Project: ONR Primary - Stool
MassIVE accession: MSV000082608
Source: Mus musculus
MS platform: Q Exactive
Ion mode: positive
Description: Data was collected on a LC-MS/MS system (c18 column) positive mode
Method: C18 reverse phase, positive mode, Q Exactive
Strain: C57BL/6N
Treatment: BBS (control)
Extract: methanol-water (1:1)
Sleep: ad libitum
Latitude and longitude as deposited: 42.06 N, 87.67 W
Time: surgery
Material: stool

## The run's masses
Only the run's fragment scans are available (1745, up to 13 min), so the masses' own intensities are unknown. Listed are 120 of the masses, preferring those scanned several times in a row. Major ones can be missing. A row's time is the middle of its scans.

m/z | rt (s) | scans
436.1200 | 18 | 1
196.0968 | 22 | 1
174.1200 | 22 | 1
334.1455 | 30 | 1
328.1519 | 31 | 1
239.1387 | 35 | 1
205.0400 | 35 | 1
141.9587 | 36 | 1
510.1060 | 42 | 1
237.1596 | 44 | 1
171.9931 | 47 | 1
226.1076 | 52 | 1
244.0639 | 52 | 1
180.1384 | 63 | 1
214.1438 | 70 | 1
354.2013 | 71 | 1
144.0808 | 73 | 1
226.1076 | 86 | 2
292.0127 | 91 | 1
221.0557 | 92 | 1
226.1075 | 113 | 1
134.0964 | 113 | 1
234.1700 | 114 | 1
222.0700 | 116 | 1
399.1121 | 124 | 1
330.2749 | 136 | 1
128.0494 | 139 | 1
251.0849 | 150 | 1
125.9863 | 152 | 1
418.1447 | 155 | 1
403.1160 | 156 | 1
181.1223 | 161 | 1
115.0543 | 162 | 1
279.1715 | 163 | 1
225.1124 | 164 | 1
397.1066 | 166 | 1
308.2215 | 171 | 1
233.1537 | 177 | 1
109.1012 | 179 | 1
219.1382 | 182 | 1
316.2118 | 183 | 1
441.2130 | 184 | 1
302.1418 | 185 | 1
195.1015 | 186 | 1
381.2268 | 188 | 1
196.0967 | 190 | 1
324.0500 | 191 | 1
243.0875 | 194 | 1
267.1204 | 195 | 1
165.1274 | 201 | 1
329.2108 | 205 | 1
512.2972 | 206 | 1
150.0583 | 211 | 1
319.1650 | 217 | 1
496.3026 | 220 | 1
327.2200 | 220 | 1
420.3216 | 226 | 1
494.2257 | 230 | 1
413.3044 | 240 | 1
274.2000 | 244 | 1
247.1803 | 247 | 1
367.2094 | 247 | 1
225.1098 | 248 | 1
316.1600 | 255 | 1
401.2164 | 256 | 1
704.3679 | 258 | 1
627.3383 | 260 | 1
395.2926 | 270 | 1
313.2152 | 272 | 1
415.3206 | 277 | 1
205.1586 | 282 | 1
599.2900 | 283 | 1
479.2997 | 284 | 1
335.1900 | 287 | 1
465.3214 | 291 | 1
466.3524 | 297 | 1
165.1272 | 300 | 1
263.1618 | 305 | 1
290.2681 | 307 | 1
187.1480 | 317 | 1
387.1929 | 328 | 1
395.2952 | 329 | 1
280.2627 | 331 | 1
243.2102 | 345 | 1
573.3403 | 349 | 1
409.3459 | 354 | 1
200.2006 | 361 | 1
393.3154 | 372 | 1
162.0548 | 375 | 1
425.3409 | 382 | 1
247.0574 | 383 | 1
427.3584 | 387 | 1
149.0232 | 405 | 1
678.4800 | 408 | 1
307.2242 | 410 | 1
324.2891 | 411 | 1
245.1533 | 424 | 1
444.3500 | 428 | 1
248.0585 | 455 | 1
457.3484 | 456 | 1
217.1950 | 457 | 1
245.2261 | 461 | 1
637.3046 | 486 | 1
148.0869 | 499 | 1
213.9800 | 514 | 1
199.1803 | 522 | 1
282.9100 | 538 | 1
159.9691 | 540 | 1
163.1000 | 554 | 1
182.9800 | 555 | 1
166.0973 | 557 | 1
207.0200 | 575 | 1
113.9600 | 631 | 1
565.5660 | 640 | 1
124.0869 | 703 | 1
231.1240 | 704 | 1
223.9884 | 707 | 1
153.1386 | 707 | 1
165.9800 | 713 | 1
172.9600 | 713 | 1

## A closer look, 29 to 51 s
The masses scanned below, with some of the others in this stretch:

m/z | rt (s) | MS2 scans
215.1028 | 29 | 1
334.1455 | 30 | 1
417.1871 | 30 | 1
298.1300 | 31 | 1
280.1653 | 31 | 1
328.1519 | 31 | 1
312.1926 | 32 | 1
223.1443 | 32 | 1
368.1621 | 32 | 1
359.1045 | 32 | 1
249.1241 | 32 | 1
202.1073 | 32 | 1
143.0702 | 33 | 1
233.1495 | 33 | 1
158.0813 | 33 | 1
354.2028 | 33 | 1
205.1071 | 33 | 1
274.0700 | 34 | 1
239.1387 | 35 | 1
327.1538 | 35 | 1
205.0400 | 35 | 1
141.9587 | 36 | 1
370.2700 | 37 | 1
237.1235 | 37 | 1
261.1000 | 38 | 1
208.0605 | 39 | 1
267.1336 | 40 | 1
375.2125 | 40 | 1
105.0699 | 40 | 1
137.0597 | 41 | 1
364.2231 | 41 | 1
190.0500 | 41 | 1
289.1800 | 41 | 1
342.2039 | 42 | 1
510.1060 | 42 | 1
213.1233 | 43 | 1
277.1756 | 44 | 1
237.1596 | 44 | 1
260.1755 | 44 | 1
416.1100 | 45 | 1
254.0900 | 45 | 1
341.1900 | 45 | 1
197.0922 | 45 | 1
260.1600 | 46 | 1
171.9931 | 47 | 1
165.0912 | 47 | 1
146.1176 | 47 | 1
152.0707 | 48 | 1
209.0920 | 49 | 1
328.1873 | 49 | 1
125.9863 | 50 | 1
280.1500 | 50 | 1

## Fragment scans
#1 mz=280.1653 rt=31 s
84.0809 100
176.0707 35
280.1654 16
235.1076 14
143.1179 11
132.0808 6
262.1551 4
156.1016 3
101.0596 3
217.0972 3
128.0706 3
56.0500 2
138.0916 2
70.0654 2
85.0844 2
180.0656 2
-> Composition C14H22N3O3+; not identified further. (p = 0.98).
Peaks: 280.1654 C14H22N3O3+ (precursor); 262.1551 C14H20N3O2+ (H2O lost); 235.1076 C12H15N2O3+ (C2H7N lost); 176.0707 C10H10NO2+; 143.1179 C7H15N2O+; 132.0808 C9H10N+; 84.0809 C5H10N+

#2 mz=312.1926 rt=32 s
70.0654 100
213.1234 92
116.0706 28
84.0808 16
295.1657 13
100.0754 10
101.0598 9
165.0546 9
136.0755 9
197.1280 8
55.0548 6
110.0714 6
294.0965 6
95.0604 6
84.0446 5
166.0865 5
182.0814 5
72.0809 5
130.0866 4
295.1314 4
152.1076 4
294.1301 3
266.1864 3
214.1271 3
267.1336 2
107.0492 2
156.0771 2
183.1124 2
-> Ion C15H26N3O4+, likely [M+H]+ of C15H25N3O4; structure open. (p = 0.96).
Peaks: 295.1657 C15H23N2O4+ (NH3 lost); 213.1234 C10H17N2O3+ (C5H9NO lost); 197.1280 C10H17N2O2+; 182.0814 C9H12NO3+; 166.0865 C9H12NO2+; 165.0546 C9H9O3+; 152.1076 C9H14NO+; 136.0755 C8H10NO+; 130.0866 C6H12NO2+; 116.0706 C5H10NO2+; 110.0714 C5H8N3+; 101.0598 C5H9O2+; 100.0754 C5H10NO+; 95.0604 C5H7N2+; 84.0808 C5H10N+; 84.0446 C4H6NO+; 72.0809 C4H10N+; 70.0654 C4H8N+; 55.0548 C4H7+
Possible structures for C15H25N3O4 [M+H]+ (probability): NCCCCC(=O)N1CCCC1C(=O)N1CCCC1C(=O)O (in silico) 0.16; Val-pro-pro, CC(C)C(N)C(=O)N1CCCC1C(=O)N1CCCC1C(=O)O 0.08; other 0.76

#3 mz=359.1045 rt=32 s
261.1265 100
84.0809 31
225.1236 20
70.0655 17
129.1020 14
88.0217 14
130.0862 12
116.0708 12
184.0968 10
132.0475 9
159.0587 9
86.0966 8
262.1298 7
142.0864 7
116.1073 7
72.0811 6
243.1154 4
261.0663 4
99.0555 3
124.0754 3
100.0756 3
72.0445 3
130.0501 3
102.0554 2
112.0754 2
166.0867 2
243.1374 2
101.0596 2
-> Likely Phosphopantetheine, CC(C)(COP(=O)(O)O)C(O)C(=O)NCCC(=O)NCCS (C11H23N2O7PS, [M+H]+). (p = 0.71). Class: Organic phosphoric acids and derivatives.
Peaks: 261.1265 C11H21N2O3S+ from *CC(C)(C)C(O)C(=O)NCCC(=O)NCCS; 184.0968 C9H14NO3+; 159.0587 C6H11N2OS+; 142.0864 C7H12NO2+; 132.0475 C5H10NOS+ from *CCC(=O)NCCS; 130.0862 C6H12NO2+; 129.1020 C6H13N2O+; 116.1073 C6H14NO+; 116.0708 C5H10NO2+; 88.0217 C3H6NS+; 86.0966 C5H12N+; 84.0809 C5H10N+; 72.0811 C4H10N+; 70.0655 C4H8N+
Possible structures for C11H23N2O7PS [M+H]+ (probability): Phosphopantetheine, CC(C)(COP(=O)(O)O)C(O)C(=O)NCCC(=O)NCCS 0.71; 4'-Phosphopantetheine, CC(C)(COO[PH](=O)O)C(O)C(=O)NCCC(=O)NCCS 0.07; CC(C)(CO)C(OP(=O)(O)O)C(=O)NCCC(=O)NCCS 0.03; other 0.19

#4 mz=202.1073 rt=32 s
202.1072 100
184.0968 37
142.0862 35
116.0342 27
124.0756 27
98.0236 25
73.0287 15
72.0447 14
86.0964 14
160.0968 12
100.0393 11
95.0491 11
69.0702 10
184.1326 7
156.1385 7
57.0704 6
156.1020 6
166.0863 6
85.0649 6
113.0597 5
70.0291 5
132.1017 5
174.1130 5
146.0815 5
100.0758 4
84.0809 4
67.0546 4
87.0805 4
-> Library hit: pantothenic acid; C9H17NO5; [M+H-H2O]+; O=C(NCCC(=O)O)C(O)C(C)(C)CO. Stereochemistry is not determined. Belongs to Organooxygen compounds.
Peaks: 202.1072 C9H16NO4+ (precursor); 184.0968 C9H14NO3+ (H2O lost); 174.1130 C8H16NO3+ (CO lost); 166.0863 C9H12NO2+ (2 H2O lost); 160.0968 C7H14NO3+ (C2H2O lost); 156.1020 C8H14NO2+ (CH2O2 lost); 142.0862 C7H12NO2+ (C2H4O2 lost); 132.1017 C6H14NO2+ (C3H2O2 lost); 124.0756 C7H10NO+ (C2H6O3 lost); 116.0342 C4H6NO3+ from *C(=O)NCCC(=O)O; 113.0597 C6H9O2+ (C3H7NO2 lost); 100.0393 C4H6NO2+; 98.0236 C4H4NO2+; 95.0491 C6H7O+; 87.0805 C5H11O+; 86.0964 C5H12N+; 85.0649 C5H9O+; 73.0287 C3H5O2+; 72.0447 C3H6NO+; 70.0291 C3H4NO+; 69.0702 C5H9+; 67.0546 C5H7+; 57.0704 C4H9+

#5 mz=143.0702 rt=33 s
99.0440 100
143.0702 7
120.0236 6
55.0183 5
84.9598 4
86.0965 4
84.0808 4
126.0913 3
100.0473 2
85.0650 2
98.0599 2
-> Composition C7H11O3+; not identified further. May be an in-source fragment. (p = 0.99).
Peaks: 143.0702 C7H11O3+ (precursor); 99.0440 C5H7O2+ (C2H4O lost); 55.0183 C3H3O+ (C4H8O2 lost)

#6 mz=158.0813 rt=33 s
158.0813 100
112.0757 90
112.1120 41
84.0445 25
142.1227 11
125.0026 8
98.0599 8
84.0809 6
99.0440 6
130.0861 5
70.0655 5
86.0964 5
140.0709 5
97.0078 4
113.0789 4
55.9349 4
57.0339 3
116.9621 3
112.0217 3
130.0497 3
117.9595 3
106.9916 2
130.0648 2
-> Composition C7H12NO3+; not identified further. (p = 1.00). Class: Carboxylic acids and derivatives.
Peaks: 158.0813 C7H12NO3+ (precursor); 140.0709 C7H10NO2+ (H2O lost); 130.0861 C6H12NO2+ (CO lost); 112.0757 C6H10NO+ (CH2O2 lost); 99.0440 C5H7O2+ (C2H5NO lost); 98.0599 C5H8NO+ (C2H4O2 lost); 86.0964 C5H12N+ (C2O3 lost); 84.0809 C5H10N+ (C2H2O3 lost); 84.0445 C4H6NO+ (C3H6O2 lost); 70.0655 C4H8N+ (C3H4O3 lost)
Possible structures (probability): 2-(ethylamino)pentanedioic acid, CCNC(CCC(=O)O)C(=O)O as [M+H-H2O]+ 0.10; 1-ethyl-5-oxopyrrolidine-2-carboxylic acid, CCN1C(=O)CCC1C(=O)O as [M+H]+ 0.06; other 0.84

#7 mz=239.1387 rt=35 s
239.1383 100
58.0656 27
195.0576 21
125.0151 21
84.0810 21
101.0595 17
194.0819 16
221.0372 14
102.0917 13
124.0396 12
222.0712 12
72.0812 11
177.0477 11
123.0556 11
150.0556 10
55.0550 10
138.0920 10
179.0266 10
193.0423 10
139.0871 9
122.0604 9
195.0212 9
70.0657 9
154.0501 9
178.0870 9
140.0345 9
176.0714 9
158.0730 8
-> Composition C12H19N2O3+; not identified further. (p = 0.99).
Peaks: 239.1383 C12H19N2O3+ (precursor); 194.0819 C10H12NO3+ (C2H7N lost); 178.0870 C10H12NO2+ (C2H7NO lost); 176.0714 C10H10NO2+; 158.0730 C11H10O+•; 154.0501 C7H8NO3+ (C5H11N lost); 150.0556 C8H8NO2+ (C4H11NO lost); 140.0345 C6H6NO3+ (C6H13N lost); 139.0871 C7H11N2O+; 138.0920 C8H12NO+; 124.0396 C6H6NO2+; 123.0556 C6H7N2O+; 122.0604 C7H8NO+; 102.0917 C5H12NO+; 101.0595 C5H9O2+; 84.0810 C5H10N+; 72.0812 C4H10N+; 70.0657 C4H8N+; 58.0656 C3H8N+; 55.0550 C4H7+

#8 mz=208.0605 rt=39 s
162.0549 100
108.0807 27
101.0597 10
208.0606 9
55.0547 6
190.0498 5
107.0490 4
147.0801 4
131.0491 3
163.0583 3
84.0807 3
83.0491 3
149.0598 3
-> Ion C10H10NO4+, likely [M+H]+ of C10H9NO4; structure open. (p = 0.92).
Peaks: 208.0606 C10H10NO4+ (precursor); 190.0498 C10H8NO3+ (H2O lost); 162.0549 C9H8NO2+ (CH2O2 lost); 108.0807 C7H10N+ (C3O4 lost); 55.0547 C4H7+

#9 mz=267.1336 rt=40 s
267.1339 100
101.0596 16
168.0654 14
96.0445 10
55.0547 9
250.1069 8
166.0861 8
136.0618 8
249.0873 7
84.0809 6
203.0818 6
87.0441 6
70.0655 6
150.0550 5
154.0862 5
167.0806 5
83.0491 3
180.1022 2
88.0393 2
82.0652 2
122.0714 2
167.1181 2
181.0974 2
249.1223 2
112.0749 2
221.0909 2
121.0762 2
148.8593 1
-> Composition C13H19N2O4+; not identified further. (p = 0.92).
Peaks: 267.1339 C13H19N2O4+ (precursor); 250.1069 C13H16NO4+ (NH3 lost); 249.1223 C13H17N2O3+ (H2O lost); 203.0818 C11H11N2O2+; 181.0974 C9H13N2O2+ (C4H6O2 lost); 180.1022 C10H14NO2+ (C3H5NO2 lost); 168.0654 C8H10NO3+ (C5H9NO lost); 167.1181 C9H15N2O+; 167.0806 C8H11N2O2+; 166.0861 C9H12NO2+; 154.0862 C8H12NO2+; 150.0550 C8H8NO2+; 121.0762 C7H9N2+; 112.0749 C6H10NO+; 101.0596 C5H9O2+; 96.0445 C5H6NO+; 88.0393 C3H6NO2+; 87.0441 C4H7O2+; 84.0809 C5H10N+; 83.0491 C5H7O+; 82.0652 C5H8N+; 70.0655 C4H8N+; 55.0547 C4H7+

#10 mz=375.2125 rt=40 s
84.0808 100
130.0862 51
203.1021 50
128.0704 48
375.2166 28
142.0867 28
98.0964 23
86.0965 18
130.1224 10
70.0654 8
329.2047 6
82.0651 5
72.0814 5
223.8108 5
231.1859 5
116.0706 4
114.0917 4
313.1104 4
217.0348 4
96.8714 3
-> Ion formula probably C17H31N2O7+. Another ion of the same compound would help confirm this. (p = 0.57).
Peaks: 375.2166 C17H31N2O7+ (precursor); 231.1859 C15H23N2+; 203.1021 C8H15N2O4+; 142.0867 C7H12NO2+; 130.1224 C7H16NO+; 130.0862 C6H12NO2+; 128.0704 C6H10NO2+; 116.0706 C5H10NO2+; 114.0917 C6H12NO+; 98.0964 C6H12N+; 86.0965 C5H12N+; 84.0808 C5H10N+; 82.0651 C5H8N+; 72.0814 C4H10N+; 70.0654 C4H8N+

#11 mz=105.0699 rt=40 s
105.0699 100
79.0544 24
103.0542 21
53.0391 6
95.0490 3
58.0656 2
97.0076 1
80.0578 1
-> Composition C8H9+; not identified further. (p = 1.00).
Peaks: 105.0699 C8H9+ (precursor); 79.0544 C6H7+ (C2H2 lost); 53.0391 C4H5+ (C4H4 lost)

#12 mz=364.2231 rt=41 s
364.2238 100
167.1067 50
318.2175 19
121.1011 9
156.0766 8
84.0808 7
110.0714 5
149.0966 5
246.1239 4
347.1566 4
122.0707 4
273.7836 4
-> Ion C19H30N3O4+, likely [M+H]+ of C19H29N3O4; structure open. (p = 0.85).
Peaks: 364.2238 C19H30N3O4+ (precursor); 318.2175 C18H28N3O2+ (CH2O2 lost); 246.1239 C13H16N3O2+; 167.1067 C10H15O2+; 156.0766 C6H10N3O2+; 149.0966 C10H13O+; 122.0707 C6H8N3+; 121.1011 C9H13+; 110.0714 C5H8N3+; 84.0808 C5H10N+

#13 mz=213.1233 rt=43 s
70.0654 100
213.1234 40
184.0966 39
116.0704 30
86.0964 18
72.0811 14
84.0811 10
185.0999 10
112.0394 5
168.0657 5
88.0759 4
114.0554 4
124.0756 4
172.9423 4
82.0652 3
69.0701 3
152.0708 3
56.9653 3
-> Composition C10H17N2O3+; not identified further. (p = 1.00). Class: Carboxylic acids and derivatives.
Peaks: 213.1234 C10H17N2O3+ (precursor); 184.0966 C9H14NO3+ (CH3N lost); 168.0657 C8H10NO3+ (C2H7N lost); 116.0704 C5H10NO2+ (C5H7NO lost); 114.0554 C5H8NO2+ (C5H9NO lost); 112.0394 C5H6NO2+; 88.0759 C4H10NO+; 86.0964 C5H12N+; 84.0811 C5H10N+; 72.0811 C4H10N+; 70.0654 C4H8N+

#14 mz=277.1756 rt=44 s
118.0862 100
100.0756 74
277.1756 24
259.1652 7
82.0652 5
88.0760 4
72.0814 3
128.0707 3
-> Ion C12H25N2O5+, likely [M+H]+ of C12H24N2O5; structure open. (p = 1.00). Class: Carboxylic acids and derivatives.
Peaks: 277.1756 C12H25N2O5+ (precursor); 259.1652 C12H23N2O4+ (H2O lost); 118.0862 C5H12NO2+; 100.0756 C5H10NO+; 88.0760 C4H10NO+; 82.0652 C5H8N+

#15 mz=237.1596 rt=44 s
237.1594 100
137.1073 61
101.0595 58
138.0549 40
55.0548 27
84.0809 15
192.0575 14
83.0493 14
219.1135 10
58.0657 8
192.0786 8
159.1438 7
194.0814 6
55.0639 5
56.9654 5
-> Composition C13H21N2O2+; not identified further. (p = 0.99).
Peaks: 237.1594 C13H21N2O2+ (precursor); 138.0549 C7H8NO2+ (C6H13N lost); 137.1073 C8H13N2+; 101.0595 C5H9O2+; 84.0809 C5H10N+; 83.0493 C5H7O+; 58.0657 C3H8N+; 55.0548 C4H7+

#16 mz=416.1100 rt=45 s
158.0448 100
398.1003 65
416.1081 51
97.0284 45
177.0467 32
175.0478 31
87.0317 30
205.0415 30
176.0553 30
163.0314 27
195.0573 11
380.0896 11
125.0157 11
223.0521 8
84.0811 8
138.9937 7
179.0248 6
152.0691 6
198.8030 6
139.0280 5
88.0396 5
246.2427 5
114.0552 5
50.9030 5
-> Formula C17H22NO9P ([M+H]+), rings plus double bonds: 8. No structure assigned.
Peaks: 416.1081 C17H23NO9P+ (precursor); 398.1003 C17H21NO8P+ (H2O lost); 380.0896 C17H19NO7P+ (2 H2O lost); 223.0521 C11H12O3P+; 176.0553 C6H10NO5+; 158.0448 C6H8NO4+; 114.0552 C5H8NO2+; 97.0284 C5H5O2+; 88.0396 C3H6NO2+; 84.0811 C5H10N+

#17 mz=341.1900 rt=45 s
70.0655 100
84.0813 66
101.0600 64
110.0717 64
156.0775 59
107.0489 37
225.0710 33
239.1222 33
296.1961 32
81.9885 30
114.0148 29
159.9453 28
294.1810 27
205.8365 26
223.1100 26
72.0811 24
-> By mass alone: 107.0489 C7H7O+, 101.0600 C5H9O2+, 84.0813 C5H10N+, 72.0811 C4H10N+, 70.0655 C4H8N+. Commonly read as 84.0813 (lysine or pipecolate immonium), 70.0655 (proline immonium), though other structures fit. Formula: undetermined. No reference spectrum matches.

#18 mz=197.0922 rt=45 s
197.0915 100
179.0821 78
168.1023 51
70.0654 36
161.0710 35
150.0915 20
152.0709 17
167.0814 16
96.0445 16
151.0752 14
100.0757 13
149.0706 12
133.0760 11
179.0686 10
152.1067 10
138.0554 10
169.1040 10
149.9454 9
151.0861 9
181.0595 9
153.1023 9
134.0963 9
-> Ion formula probably C9H13N2O3+. (p = 0.88).
Peaks: 197.0915 C9H13N2O3+ (precursor); 179.0821 C9H11N2O2+ (H2O lost); 167.0814 C8H11N2O2+ (CH2O lost); 161.0710 C9H9N2O+ (2 H2O lost); 153.1023 C8H13N2O+ (CO2 lost); 152.0709 C8H10NO2+ (CH3NO lost); 151.0861 C8H11N2O+ (CH2O2 lost); 149.0706 C8H9N2O+ (CH4O2 lost); 138.0554 C7H8NO2+ (C2H5NO lost); 133.0760 C8H9N2+ (CH2O2 + H2O lost); 100.0757 C5H10NO+ (C4H3NO2 lost); 96.0445 C5H6NO+; 70.0654 C4H8N+

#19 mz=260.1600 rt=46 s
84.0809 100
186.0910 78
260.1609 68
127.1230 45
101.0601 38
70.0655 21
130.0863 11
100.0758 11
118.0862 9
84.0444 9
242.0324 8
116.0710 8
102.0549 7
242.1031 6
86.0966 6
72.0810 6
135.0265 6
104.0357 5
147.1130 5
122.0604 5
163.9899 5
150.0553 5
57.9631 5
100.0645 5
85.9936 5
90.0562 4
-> Ion formula probably C11H22N3O4+. (p = 0.51). Class: Carboxylic acids and derivatives.
Peaks: 260.1609 C11H22N3O4+ (precursor); 150.0553 C8H8NO2+; 147.1130 C6H15N2O2+; 130.0863 C6H12NO2+; 127.1230 C7H15N2+; 122.0604 C7H8NO+; 118.0862 C5H12NO2+; 116.0710 C5H10NO2+; 102.0549 C4H8NO2+; 101.0601 C5H9O2+; 100.0758 C5H10NO+; 86.0966 C5H12N+; 84.0809 C5H10N+; 84.0444 C4H6NO+; 72.0810 C4H10N+; 70.0655 C4H8N+

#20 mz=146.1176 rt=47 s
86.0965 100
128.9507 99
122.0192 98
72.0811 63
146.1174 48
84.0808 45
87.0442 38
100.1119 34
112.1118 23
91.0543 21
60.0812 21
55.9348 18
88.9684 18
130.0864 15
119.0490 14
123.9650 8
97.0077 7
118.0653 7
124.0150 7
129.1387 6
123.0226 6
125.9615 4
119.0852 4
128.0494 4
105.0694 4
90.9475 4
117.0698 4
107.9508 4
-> Composition C7H16NO2+; not identified further. (p = 0.96).
Peaks: 146.1174 C7H16NO2+ (precursor); 130.0864 C6H12NO2+ (CH4 lost); 100.1119 C6H14N+ (CH2O2 lost); 87.0442 C4H7O2+ (C3H9N lost); 86.0965 C5H12N+ (C2H4O2 lost); 84.0808 C5H10N+ (C2H6O2 lost); 72.0811 C4H10N+ (C3H6O2 lost); 60.0812 C3H10N+ (C4H6O2 lost)

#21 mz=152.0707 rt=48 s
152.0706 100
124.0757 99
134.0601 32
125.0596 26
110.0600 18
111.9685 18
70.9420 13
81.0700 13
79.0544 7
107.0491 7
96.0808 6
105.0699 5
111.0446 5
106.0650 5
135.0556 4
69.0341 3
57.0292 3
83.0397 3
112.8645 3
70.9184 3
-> Composition C8H10NO2+; not identified further. (p = 1.00).
Peaks: 152.0706 C8H10NO2+ (precursor); 134.0601 C8H8NO+ (H2O lost); 125.0596 C7H9O2+ (HCN lost); 124.0757 C7H10NO+ (CO lost); 111.0446 C6H7O2+ (C2H3N lost); 110.0600 C6H8NO+ (C2H2O lost); 107.0491 C7H7O+ (CH3NO lost); 106.0650 C7H8N+ (CH2O2 lost); 96.0808 C6H10N+ (C2O2 lost); 81.0700 C6H9+ (C2HNO2 lost); 79.0544 C6H7+ (C2H3NO2 lost)

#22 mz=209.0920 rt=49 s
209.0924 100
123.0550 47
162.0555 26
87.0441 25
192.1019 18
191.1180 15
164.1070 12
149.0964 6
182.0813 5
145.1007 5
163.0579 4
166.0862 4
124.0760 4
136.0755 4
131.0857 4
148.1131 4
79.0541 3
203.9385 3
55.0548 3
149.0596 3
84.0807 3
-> Composition C10H13N2O3+; not identified further. (p = 0.93).
Peaks: 209.0924 C10H13N2O3+ (precursor); 182.0813 C9H12NO3+ (HCN lost); 166.0862 C9H12NO2+ (HNCO lost); 162.0555 C9H8NO2+ (CH5NO lost); 149.0596 C9H9O2+ (CH4N2O lost); 136.0755 C8H10NO+ (C2H3NO2 lost); 124.0760 C7H10NO+ (C3H3NO2 lost); 123.0550 C6H7N2O+ (C4H6O2 lost); 87.0441 C4H7O2+; 84.0807 C5H10N+; 79.0541 C6H7+; 55.0548 C4H7+
Possible structures for C10H13N2O3 [M]+ (probability): 4-(3-carbamoylpyridin-1-ium-1-yl)butanoic acid, NC(=O)c1ccc[n+](CCCC(=O)O)c1 0.42; other 0.58

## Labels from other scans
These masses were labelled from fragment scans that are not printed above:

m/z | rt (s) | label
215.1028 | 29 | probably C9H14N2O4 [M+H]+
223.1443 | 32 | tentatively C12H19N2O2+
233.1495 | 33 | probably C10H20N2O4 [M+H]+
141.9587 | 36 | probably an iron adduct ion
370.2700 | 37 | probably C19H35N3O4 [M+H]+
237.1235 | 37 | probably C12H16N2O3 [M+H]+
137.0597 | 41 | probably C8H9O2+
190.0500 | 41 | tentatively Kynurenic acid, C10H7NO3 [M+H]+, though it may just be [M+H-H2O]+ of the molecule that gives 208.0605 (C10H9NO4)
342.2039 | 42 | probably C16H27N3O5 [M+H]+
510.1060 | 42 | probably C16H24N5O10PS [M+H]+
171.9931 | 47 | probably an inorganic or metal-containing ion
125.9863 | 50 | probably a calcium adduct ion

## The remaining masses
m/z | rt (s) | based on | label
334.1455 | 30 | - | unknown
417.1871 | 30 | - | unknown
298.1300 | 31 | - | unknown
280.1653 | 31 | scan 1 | C14H22N3O3+
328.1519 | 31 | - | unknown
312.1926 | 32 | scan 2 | probably C15H25N3O4 [M+H]+
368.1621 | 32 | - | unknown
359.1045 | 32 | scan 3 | likely Phosphopantetheine, C11H23N2O7PS [M+H]+
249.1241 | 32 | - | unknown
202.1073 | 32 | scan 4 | putatively pantothenic acid, C9H17NO5 [M+H-H2O]+
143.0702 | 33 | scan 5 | C7H11O3+
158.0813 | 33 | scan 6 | C7H12NO3+
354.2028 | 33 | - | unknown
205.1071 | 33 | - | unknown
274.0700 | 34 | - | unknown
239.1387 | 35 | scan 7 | C12H19N2O3+
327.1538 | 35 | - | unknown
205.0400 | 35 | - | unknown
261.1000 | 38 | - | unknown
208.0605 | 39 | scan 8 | probably C10H9NO4 [M+H]+
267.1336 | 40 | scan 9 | C13H19N2O4+
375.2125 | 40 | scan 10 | tentatively C17H31N2O7+
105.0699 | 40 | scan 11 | C8H9+
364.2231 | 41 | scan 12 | probably C19H29N3O4 [M+H]+
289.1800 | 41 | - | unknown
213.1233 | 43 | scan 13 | C10H17N2O3+
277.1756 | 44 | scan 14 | probably C12H24N2O5 [M+H]+
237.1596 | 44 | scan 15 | C13H21N2O2+
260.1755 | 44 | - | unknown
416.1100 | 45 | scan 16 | probably C17H22NO9P [M+H]+
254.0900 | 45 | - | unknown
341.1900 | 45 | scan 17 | unknown
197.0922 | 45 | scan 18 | tentatively C9H13N2O3+
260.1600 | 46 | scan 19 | tentatively C11H22N3O4+
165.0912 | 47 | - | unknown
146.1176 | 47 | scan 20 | C7H16NO2+
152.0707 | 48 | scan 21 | C8H10NO2+
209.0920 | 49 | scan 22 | C10H13N2O3+
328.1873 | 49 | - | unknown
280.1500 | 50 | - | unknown